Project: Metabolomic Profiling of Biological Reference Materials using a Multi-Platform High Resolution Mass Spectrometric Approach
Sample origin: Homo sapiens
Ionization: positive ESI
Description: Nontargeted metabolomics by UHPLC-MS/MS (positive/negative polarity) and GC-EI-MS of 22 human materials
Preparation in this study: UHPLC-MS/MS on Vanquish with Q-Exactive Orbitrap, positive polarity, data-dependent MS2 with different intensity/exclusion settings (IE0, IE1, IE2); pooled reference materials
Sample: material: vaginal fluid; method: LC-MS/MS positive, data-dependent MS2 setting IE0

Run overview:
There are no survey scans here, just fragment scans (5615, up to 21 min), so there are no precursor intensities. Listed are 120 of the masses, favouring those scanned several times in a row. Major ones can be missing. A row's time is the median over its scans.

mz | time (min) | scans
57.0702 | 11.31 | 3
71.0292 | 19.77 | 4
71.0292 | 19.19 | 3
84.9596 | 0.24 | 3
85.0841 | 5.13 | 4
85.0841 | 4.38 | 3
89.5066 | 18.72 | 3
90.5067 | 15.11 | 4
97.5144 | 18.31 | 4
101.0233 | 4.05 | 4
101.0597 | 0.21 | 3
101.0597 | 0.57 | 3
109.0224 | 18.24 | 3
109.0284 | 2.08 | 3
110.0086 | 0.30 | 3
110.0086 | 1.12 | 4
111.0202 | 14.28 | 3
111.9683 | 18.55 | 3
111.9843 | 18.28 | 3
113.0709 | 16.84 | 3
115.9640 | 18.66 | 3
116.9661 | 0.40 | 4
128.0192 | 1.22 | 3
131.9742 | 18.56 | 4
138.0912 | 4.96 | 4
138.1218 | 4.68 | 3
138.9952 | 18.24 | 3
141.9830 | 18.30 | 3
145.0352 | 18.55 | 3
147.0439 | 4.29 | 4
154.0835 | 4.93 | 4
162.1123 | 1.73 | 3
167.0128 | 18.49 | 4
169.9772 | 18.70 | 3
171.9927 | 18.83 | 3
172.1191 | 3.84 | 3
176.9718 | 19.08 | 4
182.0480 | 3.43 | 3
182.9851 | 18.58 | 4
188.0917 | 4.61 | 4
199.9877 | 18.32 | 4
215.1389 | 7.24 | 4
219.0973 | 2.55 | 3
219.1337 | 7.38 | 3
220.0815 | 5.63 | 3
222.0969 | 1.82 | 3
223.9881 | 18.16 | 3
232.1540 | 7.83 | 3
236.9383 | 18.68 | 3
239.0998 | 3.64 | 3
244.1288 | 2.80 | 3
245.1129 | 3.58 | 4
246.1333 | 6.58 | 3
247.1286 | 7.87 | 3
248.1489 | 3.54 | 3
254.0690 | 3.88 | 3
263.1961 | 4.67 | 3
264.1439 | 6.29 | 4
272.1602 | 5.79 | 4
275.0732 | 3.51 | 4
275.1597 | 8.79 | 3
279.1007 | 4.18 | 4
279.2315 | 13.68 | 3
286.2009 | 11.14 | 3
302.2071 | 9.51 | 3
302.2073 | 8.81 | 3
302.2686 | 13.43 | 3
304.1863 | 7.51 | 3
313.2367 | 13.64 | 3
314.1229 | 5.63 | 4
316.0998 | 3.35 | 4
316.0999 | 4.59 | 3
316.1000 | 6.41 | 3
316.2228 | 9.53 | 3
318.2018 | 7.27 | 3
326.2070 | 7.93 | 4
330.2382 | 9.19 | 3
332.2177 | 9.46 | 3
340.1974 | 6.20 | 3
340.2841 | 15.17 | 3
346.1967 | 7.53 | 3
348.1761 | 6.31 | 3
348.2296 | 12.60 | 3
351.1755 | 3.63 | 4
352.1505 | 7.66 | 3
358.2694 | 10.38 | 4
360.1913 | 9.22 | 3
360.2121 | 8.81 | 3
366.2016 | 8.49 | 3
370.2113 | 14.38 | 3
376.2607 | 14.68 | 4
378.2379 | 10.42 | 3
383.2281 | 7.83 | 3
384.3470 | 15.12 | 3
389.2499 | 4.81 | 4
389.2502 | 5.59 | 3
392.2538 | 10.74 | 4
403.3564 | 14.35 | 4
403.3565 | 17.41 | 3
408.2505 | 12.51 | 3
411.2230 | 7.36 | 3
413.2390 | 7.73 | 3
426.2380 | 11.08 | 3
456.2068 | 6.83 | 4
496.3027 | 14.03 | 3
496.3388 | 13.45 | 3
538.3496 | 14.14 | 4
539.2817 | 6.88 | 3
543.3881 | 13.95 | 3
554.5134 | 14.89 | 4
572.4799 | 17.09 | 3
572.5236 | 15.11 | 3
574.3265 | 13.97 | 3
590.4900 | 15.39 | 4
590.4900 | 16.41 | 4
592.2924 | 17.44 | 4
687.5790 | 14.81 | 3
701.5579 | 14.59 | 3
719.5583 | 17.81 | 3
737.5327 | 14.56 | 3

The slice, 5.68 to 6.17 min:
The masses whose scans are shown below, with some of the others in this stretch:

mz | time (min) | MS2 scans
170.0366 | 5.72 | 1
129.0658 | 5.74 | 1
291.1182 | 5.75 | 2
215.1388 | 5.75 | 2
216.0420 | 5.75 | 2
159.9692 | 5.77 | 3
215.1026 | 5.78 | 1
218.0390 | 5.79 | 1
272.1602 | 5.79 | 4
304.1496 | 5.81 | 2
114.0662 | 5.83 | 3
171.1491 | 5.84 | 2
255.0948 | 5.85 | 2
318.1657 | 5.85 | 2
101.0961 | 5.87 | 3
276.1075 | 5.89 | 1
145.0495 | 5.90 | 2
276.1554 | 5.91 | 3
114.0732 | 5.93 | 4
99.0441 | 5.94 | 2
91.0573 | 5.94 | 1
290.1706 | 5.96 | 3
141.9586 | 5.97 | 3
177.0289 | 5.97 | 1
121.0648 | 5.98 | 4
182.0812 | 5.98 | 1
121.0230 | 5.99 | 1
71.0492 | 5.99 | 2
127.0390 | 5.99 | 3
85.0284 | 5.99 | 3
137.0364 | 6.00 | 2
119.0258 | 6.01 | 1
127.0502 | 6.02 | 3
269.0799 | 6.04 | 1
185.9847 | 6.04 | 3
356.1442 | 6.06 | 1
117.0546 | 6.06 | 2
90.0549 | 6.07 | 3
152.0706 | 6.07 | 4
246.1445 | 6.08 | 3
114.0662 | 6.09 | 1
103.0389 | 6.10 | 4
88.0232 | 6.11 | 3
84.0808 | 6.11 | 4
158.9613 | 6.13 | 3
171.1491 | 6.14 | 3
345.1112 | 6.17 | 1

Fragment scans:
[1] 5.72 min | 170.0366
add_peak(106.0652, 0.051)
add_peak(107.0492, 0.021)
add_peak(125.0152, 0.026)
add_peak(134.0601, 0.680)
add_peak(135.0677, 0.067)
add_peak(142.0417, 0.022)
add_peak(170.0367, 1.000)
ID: Assigned ions: 134.0601 C8H8NO+, 106.0652 C7H8N+. Composition C8H9ClNO+; not identified further. May be an in-source fragment. (p = 1.00)

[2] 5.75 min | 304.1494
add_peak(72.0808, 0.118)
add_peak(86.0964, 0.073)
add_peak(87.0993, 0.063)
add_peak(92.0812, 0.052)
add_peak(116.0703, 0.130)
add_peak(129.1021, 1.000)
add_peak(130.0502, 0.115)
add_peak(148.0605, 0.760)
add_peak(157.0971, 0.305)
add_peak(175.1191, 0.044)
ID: Assigned ions: 157.0971 C7H13N2O2+, 148.0605 C5H10NO4+, 129.1021 C6H13N2O+. Likely formula C12H21N3O6 ([M+H]+, ion C12H22N3O6+). (p = 0.99).
Chance of each structure for C12H21N3O6 [M+H]+: Gly-Val-Glu, CC(C)C(NC(=O)CN)C(=O)NC(CCC(=O)O)C(=O)O 49% | Val-Gly-Glu, CC(C)C(N)C(=O)NCC(=O)NC(CCC(=O)O)C(=O)O 5% | none of these 46%

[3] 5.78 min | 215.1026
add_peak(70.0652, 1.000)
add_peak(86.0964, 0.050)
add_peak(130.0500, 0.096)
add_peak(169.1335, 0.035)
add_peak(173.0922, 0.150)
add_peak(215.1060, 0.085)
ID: Fragments: 173.0922 C7H13N2O3+, 70.0652 C4H8N+. Likely formula C9H14N2O4 ([M+H]+, ion C9H15N2O4+). (p = 0.85) Likely class: Carboxylic acids and derivatives.

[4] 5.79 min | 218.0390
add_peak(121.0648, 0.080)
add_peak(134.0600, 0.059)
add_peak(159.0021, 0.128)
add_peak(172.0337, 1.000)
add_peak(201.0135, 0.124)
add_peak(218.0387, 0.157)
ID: Losses from the precursor: NH3 to 201.0135, CH2O2 to 172.0337. Composition C9H11ClNO3+; not identified further. What was isolated is the M+2 isotope of that ion.

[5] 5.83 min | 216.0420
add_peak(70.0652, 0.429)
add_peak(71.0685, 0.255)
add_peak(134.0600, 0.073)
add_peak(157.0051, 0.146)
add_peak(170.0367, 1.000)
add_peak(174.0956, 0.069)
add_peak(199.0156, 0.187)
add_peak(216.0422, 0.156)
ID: Fragment formulas: 170.0367 C8H9ClNO+, 70.0652 C4H8N+. Likely formula C9H10ClNO3 ([M+H]+, ion C9H11ClNO3+). (p = 0.97)

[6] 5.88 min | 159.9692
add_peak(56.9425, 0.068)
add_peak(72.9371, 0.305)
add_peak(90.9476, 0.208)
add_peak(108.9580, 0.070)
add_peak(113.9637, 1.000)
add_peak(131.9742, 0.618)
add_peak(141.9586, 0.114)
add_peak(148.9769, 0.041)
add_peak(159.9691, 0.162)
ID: Likely inorganic or metal-containing ion. (p = 0.80)

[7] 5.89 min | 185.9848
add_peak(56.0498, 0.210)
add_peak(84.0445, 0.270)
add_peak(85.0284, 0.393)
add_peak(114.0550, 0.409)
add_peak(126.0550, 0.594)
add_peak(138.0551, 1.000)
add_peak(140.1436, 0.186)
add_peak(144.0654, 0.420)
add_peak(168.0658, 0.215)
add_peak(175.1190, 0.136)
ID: Likely iron adduct ion: FeC5H8NO3+. This scan alone may not settle the call. (p = 0.89)

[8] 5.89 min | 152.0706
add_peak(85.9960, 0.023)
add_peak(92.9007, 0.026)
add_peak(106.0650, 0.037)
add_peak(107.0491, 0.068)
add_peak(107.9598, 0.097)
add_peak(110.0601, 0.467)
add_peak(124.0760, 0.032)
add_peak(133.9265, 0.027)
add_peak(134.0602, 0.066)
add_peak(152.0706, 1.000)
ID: Losses from the precursor: H2O to 134.0602, C2H2O to 110.0601, CH3NO to 107.0491. Assigned product ions: 134.0602 C8H8NO+, 110.0601 C6H8NO+, 107.0491 C7H7O+, 106.0650 C7H8N+. [M+H]+ of C8H9NO2; probably Acetaminophen, CC(=O)Nc1ccc(O)cc1 or a near isomer. (p = 0.75).
Chance of each structure for C8H9NO2 [M+H]+: Acetaminophen, CC(=O)Nc1ccc(O)cc1 37% | none of these 63%

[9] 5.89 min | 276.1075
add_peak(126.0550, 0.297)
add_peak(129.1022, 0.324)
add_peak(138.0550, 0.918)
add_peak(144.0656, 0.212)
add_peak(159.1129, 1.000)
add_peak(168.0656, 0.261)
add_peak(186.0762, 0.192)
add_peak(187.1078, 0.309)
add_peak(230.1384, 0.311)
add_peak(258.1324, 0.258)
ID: Losses from the precursor: C5H8O4 to 144.0656. Composition C11H18NO7+; not identified further.

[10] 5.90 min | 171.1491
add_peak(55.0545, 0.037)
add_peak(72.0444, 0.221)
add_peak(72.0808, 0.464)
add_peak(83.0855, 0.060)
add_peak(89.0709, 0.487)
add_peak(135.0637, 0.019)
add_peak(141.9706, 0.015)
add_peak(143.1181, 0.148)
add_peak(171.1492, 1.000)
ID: Assigned product ions: 89.0709 C3H9N2O+, 72.0808 C4H10N+, 72.0444 C3H6NO+. Likely formula C9H18N2O ([M+H]+, ion C9H19N2O+). (p = 0.95).
Chance of each structure for C9H18N2O [M+H]+: 3-Cyclohexyl-1,1-dimethylurea, CN(C)C(=O)NC1CCCCC1 17% | none of these 83%

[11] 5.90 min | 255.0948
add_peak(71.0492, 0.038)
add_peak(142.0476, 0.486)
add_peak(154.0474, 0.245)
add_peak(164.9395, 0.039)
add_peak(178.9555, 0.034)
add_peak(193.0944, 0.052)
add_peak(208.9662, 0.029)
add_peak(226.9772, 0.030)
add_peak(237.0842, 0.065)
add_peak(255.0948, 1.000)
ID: Likely formula C9H16N2O5 ([M+Na]+, ion C9H16N2NaO5+). (p = 0.96).
Chance of each structure for C9H16N2O5 [M+Na]+: Hydroxyprolyl-Threonine, CC(O)C(NC(=O)C1CC(O)CN1)C(=O)O 24% | 2-[[(2S)-2-acetamidopropanoyl]amino]-3-hydroxybutanoic acid, CC(=O)NC(C)C(=O)NC(C(=O)O)C(C)O (in silico) 5% | none of these 71%

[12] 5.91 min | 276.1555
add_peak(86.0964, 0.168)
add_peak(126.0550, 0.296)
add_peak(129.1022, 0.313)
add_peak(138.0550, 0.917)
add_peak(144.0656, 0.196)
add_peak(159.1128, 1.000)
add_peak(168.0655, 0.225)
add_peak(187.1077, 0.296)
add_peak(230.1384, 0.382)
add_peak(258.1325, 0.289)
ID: Assigned ions: 187.1077 C8H15N2O3+, 159.1128 C7H15N2O2+, 138.0550 C7H8NO2+, 129.1022 C6H13N2O+. Best ion formula, uncertain: C11H22N3O5+. (p = 0.59)

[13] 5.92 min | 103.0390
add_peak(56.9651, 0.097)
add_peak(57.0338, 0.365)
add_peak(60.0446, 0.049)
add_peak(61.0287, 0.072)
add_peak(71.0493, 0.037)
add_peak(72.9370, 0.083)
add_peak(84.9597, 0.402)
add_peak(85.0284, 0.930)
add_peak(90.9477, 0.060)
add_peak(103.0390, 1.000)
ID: Fragments: 85.0284 C4H5O2+, 61.0287 C2H5O2+, 57.0338 C3H5O+. Likely formula C4H6O3 ([M+H]+, ion C4H7O3+). (p = 0.99).
Chance of each structure for C4H6O3 [M+H]+: Acetoacetic acid, CC(=O)CC(=O)O 9% | O=C1CC(O)CO1 6% | 3,4-dihydroxybut-3-en-2-one, CC(=O)C(O)=CO 5% | none of these 80%

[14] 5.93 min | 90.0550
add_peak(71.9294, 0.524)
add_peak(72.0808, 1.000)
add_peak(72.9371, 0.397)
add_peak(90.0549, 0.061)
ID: Best ion formula, uncertain: C3H8NO2+. Some main peaks are unassigned, so the spectrum may be mixed.

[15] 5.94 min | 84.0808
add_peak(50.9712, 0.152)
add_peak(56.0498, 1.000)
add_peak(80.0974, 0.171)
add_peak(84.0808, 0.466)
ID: Composition C5H10N+; not identified further. May be an in-source fragment. (p = 1.00)

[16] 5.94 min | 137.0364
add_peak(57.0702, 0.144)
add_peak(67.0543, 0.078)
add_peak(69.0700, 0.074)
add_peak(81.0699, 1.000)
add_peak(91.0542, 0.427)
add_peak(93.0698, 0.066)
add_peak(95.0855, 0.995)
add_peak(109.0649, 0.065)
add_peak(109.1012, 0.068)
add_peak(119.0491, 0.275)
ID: Losses from the precursor: HPO3 to 57.0702. Fragments with one fitting formula: 69.0700 C5H9+, 57.0702 C4H9+.

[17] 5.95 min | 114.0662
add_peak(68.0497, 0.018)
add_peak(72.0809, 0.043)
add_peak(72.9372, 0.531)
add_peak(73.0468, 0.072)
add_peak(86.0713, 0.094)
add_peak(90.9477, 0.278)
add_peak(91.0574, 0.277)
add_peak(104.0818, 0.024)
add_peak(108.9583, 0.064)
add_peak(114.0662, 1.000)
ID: Losses from the precursor: CO to 86.0713. Best ion formula, uncertain: C4H8N3O+. The call may need more than this one scan. Some main peaks are unassigned, so the spectrum may be mixed.

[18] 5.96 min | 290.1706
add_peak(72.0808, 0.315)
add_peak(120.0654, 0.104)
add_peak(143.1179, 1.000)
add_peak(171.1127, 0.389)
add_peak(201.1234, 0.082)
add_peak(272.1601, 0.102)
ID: Losses from the precursor: H2O to 272.1601. [M+H]+ of C12H23N3O5; a weak lead is Val-Ala-Thr, CC(NC(=O)C(N)C(C)C)C(=O)NC(C(=O)O)C(C)O or something close to it. (p = 0.56)

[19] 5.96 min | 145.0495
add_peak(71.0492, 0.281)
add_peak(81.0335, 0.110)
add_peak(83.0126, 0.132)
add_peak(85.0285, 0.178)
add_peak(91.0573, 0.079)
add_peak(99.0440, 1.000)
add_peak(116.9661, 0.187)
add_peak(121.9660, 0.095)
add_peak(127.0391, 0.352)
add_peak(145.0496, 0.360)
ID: Peaks explained: 127.0391 C6H7O3+, 99.0440 C5H7O2+. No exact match. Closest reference: Monomethyl glutaric acid, COC(=O)CCCC(=O)O ([M+H-H2O]+ 129.0546), shifted by +15.9949 (+O). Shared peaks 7, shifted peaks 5. Ion formula C6H9O4+. The formula is firmer than the structure.

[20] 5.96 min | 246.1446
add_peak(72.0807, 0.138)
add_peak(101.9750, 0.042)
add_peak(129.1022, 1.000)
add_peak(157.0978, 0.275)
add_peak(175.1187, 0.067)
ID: Fragment formulas: 157.0978 C7H13N2O2+, 129.1022 C6H13N2O+. Likely formula C10H19N3O4 ([M+H]+, ion C10H20N3O4+). (p = 0.88).
Chance of each structure for C10H19N3O4 [M+H]+: Gly-Val-Ala, CC(NC(=O)C(NC(=O)CN)C(C)C)C(=O)O 13% | none of these 87%

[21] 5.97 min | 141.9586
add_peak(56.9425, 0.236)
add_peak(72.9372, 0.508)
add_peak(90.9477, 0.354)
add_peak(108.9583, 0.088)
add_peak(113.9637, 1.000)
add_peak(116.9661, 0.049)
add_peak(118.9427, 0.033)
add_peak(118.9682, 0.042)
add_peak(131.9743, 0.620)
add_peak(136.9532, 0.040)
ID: Likely inorganic or metal-containing ion. (p = 0.80)

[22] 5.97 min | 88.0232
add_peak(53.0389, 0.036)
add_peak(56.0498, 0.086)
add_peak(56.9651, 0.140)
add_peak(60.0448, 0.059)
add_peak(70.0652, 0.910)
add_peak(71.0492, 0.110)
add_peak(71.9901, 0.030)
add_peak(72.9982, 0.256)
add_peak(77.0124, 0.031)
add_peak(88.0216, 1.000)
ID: Fragments with one fitting formula: 56.0498 C3H6N+.

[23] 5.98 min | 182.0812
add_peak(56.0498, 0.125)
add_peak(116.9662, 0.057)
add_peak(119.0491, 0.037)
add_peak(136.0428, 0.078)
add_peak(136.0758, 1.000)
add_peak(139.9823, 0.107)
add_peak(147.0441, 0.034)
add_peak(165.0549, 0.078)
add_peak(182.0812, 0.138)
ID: Assigned ions: 165.0549 C9H9O3+, 136.0758 C8H10NO+, 119.0491 C8H7O+. Level 3: C9H11NO3 | [M+H]+ | Tyrosine or isomer | NC(Cc1ccc(O)cc1)C(=O)O The isomer o-Tyrosine (NC(Cc1ccccc1O)C(=O)O) fits about as well.

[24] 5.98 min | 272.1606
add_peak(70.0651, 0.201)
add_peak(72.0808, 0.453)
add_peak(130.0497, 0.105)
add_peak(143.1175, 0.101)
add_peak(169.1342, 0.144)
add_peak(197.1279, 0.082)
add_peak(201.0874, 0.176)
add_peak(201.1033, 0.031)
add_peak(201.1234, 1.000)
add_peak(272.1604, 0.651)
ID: Losses from the precursor: C5H7NO3 to 143.1175. Fragment formulas: 201.1234 C9H17N2O3+, 72.0808 C4H10N+. Best ion formula, uncertain: C12H22N3O4+. (p = 0.58)

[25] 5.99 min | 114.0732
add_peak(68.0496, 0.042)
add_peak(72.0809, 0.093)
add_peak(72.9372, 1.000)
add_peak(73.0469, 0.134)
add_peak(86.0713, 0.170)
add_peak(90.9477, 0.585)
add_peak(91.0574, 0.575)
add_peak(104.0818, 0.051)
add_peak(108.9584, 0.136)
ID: Not annotated.

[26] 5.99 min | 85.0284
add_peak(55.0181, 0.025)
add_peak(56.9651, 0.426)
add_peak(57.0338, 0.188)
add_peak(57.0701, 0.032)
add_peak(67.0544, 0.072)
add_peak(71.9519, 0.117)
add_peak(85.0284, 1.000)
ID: Losses from the precursor: CO to 57.0338. Peaks explained: 57.0338 C3H5O+, 55.0181 C3H3O+. Likely formula C4H4O2 ([M+H]+, ion C4H5O2+).

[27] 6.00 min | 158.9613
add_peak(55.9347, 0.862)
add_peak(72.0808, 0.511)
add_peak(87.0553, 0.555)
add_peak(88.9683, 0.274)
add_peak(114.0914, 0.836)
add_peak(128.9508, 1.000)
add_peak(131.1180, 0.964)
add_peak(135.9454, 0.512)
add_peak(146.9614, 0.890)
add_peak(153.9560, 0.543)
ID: Likely salt cluster ion. (p = 0.80)

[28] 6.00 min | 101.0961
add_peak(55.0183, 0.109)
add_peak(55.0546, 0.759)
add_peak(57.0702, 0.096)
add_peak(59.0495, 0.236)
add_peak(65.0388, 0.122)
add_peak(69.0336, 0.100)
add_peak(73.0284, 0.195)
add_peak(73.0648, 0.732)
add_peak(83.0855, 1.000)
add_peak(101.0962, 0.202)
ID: Assigned ions: 83.0855 C6H11+, 73.0648 C4H9O+, 59.0495 C3H7O+, 57.0702 C4H9+, 55.0546 C4H7+. Likely formula C6H12O ([M+H]+, ion C6H13O+). (p = 0.79)

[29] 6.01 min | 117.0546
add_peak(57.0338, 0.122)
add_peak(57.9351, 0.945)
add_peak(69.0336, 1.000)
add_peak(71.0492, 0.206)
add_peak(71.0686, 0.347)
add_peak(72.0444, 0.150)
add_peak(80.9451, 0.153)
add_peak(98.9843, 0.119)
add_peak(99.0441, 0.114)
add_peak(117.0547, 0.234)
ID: Losses from the precursor: H2O to 99.0441, CH2O2 to 71.0492, C2H4O2 to 57.0338. Peaks explained: 99.0441 C5H7O2+, 71.0492 C4H7O+, 69.0336 C4H5O+, 57.0338 C3H5O+. Likely formula C5H8O3 ([M+H]+, ion C5H9O3+).

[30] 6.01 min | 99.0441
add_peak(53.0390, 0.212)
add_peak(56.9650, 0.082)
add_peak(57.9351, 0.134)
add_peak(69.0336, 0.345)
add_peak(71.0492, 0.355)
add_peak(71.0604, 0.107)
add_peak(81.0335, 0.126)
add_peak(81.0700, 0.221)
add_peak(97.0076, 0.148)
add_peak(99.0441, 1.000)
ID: Peaks explained: 71.0492 C4H7O+, 69.0336 C4H5O+, 53.0390 C4H5+. Composition C5H7O2+; not identified further. (p = 0.99)

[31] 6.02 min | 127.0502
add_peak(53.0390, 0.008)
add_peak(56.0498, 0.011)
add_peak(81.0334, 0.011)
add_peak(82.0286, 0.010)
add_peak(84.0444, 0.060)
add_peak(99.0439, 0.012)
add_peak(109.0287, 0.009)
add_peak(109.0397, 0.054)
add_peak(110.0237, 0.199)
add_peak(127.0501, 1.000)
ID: Losses: H3N (ammonia) to 110.0237. Thymine, C5H6N2O2, [M+H]+, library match (level 2). SMILES Cc1cnc(O)nc1O

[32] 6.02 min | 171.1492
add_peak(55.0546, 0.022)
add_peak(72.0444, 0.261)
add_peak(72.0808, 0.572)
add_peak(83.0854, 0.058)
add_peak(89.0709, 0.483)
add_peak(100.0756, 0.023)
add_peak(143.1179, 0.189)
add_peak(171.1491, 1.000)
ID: Fragment formulas: 143.1179 C7H15N2O+, 89.0709 C3H9N2O+, 72.0808 C4H10N+, 72.0444 C3H6NO+. Likely formula C9H18N2O ([M+H]+, ion C9H19N2O+). (p = 0.95).
Chance of each structure for C9H18N2O [M+H]+: 3-Cyclohexyl-1,1-dimethylurea, CN(C)C(=O)NC1CCCCC1 17% | none of these 83%

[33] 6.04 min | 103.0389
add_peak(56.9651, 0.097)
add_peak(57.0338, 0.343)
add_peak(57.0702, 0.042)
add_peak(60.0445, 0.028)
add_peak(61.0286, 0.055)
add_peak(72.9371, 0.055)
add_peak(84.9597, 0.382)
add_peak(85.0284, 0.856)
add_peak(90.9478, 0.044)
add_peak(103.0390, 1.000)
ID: Assigned ions: 85.0284 C4H5O2+, 61.0286 C2H5O2+, 57.0338 C3H5O+. Likely formula C4H6O3 ([M+H]+, ion C4H7O3+). (p = 0.99).
Chance of each structure for C4H6O3 [M+H]+: Acetoacetic acid, CC(=O)CC(=O)O 9% | O=C1CC(O)CO1 6% | 3,4-dihydroxybut-3-en-2-one, CC(=O)C(O)=CO 5% | none of these 80%

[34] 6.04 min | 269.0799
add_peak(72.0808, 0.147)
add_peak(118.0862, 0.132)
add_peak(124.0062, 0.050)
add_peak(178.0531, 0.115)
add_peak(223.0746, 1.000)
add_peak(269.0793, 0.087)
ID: Fragments: 223.0746 C7H15N2O4S+, 72.0808 C4H10N+. Likely formula C8H16N2O6S ([M+H]+, ion C8H17N2O6S+). (p = 0.99).
Chance of each structure for C8H16N2O6S [M+H]+: CC(C)C(NC(=O)C(N)CS(=O)(=O)O)C(=O)O (in silico) 19% | none of these 81%

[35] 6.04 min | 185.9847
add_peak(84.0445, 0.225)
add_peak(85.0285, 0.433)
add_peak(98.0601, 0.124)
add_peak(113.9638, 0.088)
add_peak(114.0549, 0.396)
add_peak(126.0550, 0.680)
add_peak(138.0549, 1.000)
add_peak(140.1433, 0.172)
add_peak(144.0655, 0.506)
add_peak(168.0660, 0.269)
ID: Likely iron adduct ion: FeC5H8NO3+. This scan alone may not settle the call. (p = 0.89)

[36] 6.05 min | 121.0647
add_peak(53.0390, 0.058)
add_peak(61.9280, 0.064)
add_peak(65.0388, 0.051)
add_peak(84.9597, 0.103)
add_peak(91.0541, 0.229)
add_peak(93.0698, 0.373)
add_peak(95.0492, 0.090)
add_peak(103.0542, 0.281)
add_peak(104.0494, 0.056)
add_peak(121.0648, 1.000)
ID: Peaks explained: 103.0542 C8H7+, 95.0492 C6H7O+, 93.0698 C7H9+, 91.0541 C7H7+. Composition C8H9O+; not identified further. (p = 1.00)

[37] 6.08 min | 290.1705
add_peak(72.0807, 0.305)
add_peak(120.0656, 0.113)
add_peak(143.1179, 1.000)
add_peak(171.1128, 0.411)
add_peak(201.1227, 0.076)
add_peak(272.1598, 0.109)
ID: Losses from the precursor: H2O to 272.1598. Fragments: 171.1128 C8H15N2O2+, 143.1179 C7H15N2O+, 120.0656 C4H10NO3+, 72.0807 C4H10N+. [M+H]+ of C12H23N3O5; a weak lead is Val-Ala-Thr, CC(NC(=O)C(N)C(C)C)C(=O)NC(C(=O)O)C(C)O or something close to it. (p = 0.56)

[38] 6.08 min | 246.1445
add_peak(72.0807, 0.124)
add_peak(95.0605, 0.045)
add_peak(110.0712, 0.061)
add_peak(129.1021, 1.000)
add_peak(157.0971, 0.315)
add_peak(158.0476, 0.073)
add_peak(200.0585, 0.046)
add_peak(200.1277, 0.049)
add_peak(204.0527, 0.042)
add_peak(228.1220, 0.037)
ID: Assigned ions: 157.0971 C7H13N2O2+, 129.1021 C6H13N2O+, 110.0712 C5H8N3+, 72.0807 C4H10N+. Likely formula C10H19N3O4 ([M+H]+, ion C10H20N3O4+). (p = 0.98).
Chance of each structure for C10H19N3O4 [M+H]+: Gly-Val-Ala, CC(NC(=O)C(NC(=O)CN)C(C)C)C(=O)O 13% | none of these 87%

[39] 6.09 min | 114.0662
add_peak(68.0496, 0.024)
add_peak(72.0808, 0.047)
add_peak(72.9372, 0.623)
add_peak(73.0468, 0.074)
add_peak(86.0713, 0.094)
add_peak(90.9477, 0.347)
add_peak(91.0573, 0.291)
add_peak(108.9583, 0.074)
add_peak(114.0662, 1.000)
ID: Losses from the precursor: CO to 86.0713. Best ion formula, uncertain: C4H8N3O+. The call may need more than this one scan. Some main peaks are unassigned, so the spectrum may be mixed.

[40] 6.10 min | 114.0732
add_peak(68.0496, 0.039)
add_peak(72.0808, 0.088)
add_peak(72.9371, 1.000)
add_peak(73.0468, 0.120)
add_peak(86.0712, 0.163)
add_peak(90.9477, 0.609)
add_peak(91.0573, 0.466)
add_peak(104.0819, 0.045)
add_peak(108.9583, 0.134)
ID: No annotation.

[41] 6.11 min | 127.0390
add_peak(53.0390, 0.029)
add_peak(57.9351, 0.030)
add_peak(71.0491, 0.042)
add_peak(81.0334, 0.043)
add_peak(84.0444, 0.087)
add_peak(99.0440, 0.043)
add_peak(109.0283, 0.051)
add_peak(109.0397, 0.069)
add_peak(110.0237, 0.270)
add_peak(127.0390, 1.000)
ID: Losses from the precursor: H2O to 109.0283, CO to 99.0440, CH2O2 to 81.0334, C2H2O3 to 53.0390. Fragments: 109.0283 C6H5O2+, 99.0440 C5H7O2+, 81.0334 C5H5O+, 71.0491 C4H7O+. Composition C6H7O3+; not identified further.

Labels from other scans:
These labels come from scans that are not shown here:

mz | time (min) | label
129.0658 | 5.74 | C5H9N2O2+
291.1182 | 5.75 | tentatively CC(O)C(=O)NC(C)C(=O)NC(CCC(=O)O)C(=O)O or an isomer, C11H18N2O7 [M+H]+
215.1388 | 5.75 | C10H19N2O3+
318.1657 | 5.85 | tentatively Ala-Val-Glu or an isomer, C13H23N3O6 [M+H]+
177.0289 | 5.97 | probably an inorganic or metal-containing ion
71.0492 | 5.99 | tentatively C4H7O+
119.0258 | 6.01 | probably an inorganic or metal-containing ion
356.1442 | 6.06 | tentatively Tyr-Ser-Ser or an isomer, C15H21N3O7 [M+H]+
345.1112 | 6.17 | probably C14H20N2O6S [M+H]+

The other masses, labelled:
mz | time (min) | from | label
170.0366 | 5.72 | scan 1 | C8H9ClNO+
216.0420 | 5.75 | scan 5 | probably C9H10ClNO3 [M+H]+
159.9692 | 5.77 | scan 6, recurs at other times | probably an inorganic or metal-containing ion (perhaps background, or a peak's tail)
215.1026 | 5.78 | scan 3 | probably C9H14N2O4 [M+H]+
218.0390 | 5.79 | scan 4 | perhaps an isotope peak of C9H11ClNO3+
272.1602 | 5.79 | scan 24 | tentatively C12H22N3O4+
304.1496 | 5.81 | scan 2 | probably C12H21N3O6 [M+H]+
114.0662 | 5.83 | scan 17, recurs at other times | tentatively C4H8N3O+ (the spectrum may be mixed) (perhaps background, or a peak's tail)
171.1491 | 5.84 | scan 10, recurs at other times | probably C9H18N2O [M+H]+ (perhaps background, or a peak's tail)
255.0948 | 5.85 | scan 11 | probably C9H16N2O5 [M+Na]+
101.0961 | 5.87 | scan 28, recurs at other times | probably C6H12O [M+H]+ (perhaps background, or a peak's tail)
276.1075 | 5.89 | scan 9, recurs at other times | probably C11H18NO7+ (perhaps background, or a peak's tail)
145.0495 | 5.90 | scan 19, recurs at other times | C6H9O4+ (perhaps background, or a peak's tail)
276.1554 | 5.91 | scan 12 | tentatively C11H22N3O5+
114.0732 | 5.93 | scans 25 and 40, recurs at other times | not assigned (perhaps background, or a peak's tail)
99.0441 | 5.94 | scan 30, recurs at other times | C5H7O2+ (perhaps background, or a peak's tail)
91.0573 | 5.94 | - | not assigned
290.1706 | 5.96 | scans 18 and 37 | tentatively Val-Ala-Thr or an isomer, C12H23N3O5 [M+H]+
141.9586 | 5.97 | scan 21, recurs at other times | probably an inorganic or metal-containing ion (perhaps background, or a peak's tail)
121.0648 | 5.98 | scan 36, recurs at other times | C8H9O+ (perhaps background, or a peak's tail)
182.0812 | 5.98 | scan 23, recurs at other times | tentatively Tyrosine or an isomer, C9H11NO3 [M+H]+ (perhaps background, or a peak's tail)
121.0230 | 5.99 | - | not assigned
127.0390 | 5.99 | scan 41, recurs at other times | probably C6H7O3+ (perhaps background, or a peak's tail)
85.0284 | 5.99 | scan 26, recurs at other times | probably C4H4O2 [M+H]+ (perhaps background, or a peak's tail)
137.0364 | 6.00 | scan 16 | not assigned
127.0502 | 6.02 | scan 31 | putatively Thymine, C5H6N2O2 [M+H]+
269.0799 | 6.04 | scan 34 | probably C8H16N2O6S [M+H]+
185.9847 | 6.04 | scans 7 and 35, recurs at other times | probably an iron adduct ion (perhaps background, or a peak's tail)
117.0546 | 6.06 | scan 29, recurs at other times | probably C5H8O3 [M+H]+ (perhaps background, or a peak's tail)
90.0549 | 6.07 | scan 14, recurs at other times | tentatively C3H8NO2+ (the spectrum may be mixed) (perhaps background, or a peak's tail)
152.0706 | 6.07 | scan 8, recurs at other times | likely Acetaminophen or an isomer, C8H9NO2 [M+H]+ (perhaps background, or a peak's tail)
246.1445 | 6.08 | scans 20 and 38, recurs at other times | probably C10H19N3O4 [M+H]+ (perhaps background, or a peak's tail)
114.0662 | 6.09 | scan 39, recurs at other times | tentatively C4H8N3O+ (the spectrum may be mixed) (perhaps background, or a peak's tail)
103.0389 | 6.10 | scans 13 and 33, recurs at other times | probably C4H6O3 [M+H]+ (perhaps background, or a peak's tail)
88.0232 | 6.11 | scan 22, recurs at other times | not assigned (perhaps background, or a peak's tail)
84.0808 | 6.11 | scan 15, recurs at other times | C5H10N+ (perhaps background, or a peak's tail)
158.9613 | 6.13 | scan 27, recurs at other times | probably a salt cluster ion (perhaps background, or a peak's tail)
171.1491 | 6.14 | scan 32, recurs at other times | probably C9H18N2O [M+H]+ (perhaps background, or a peak's tail)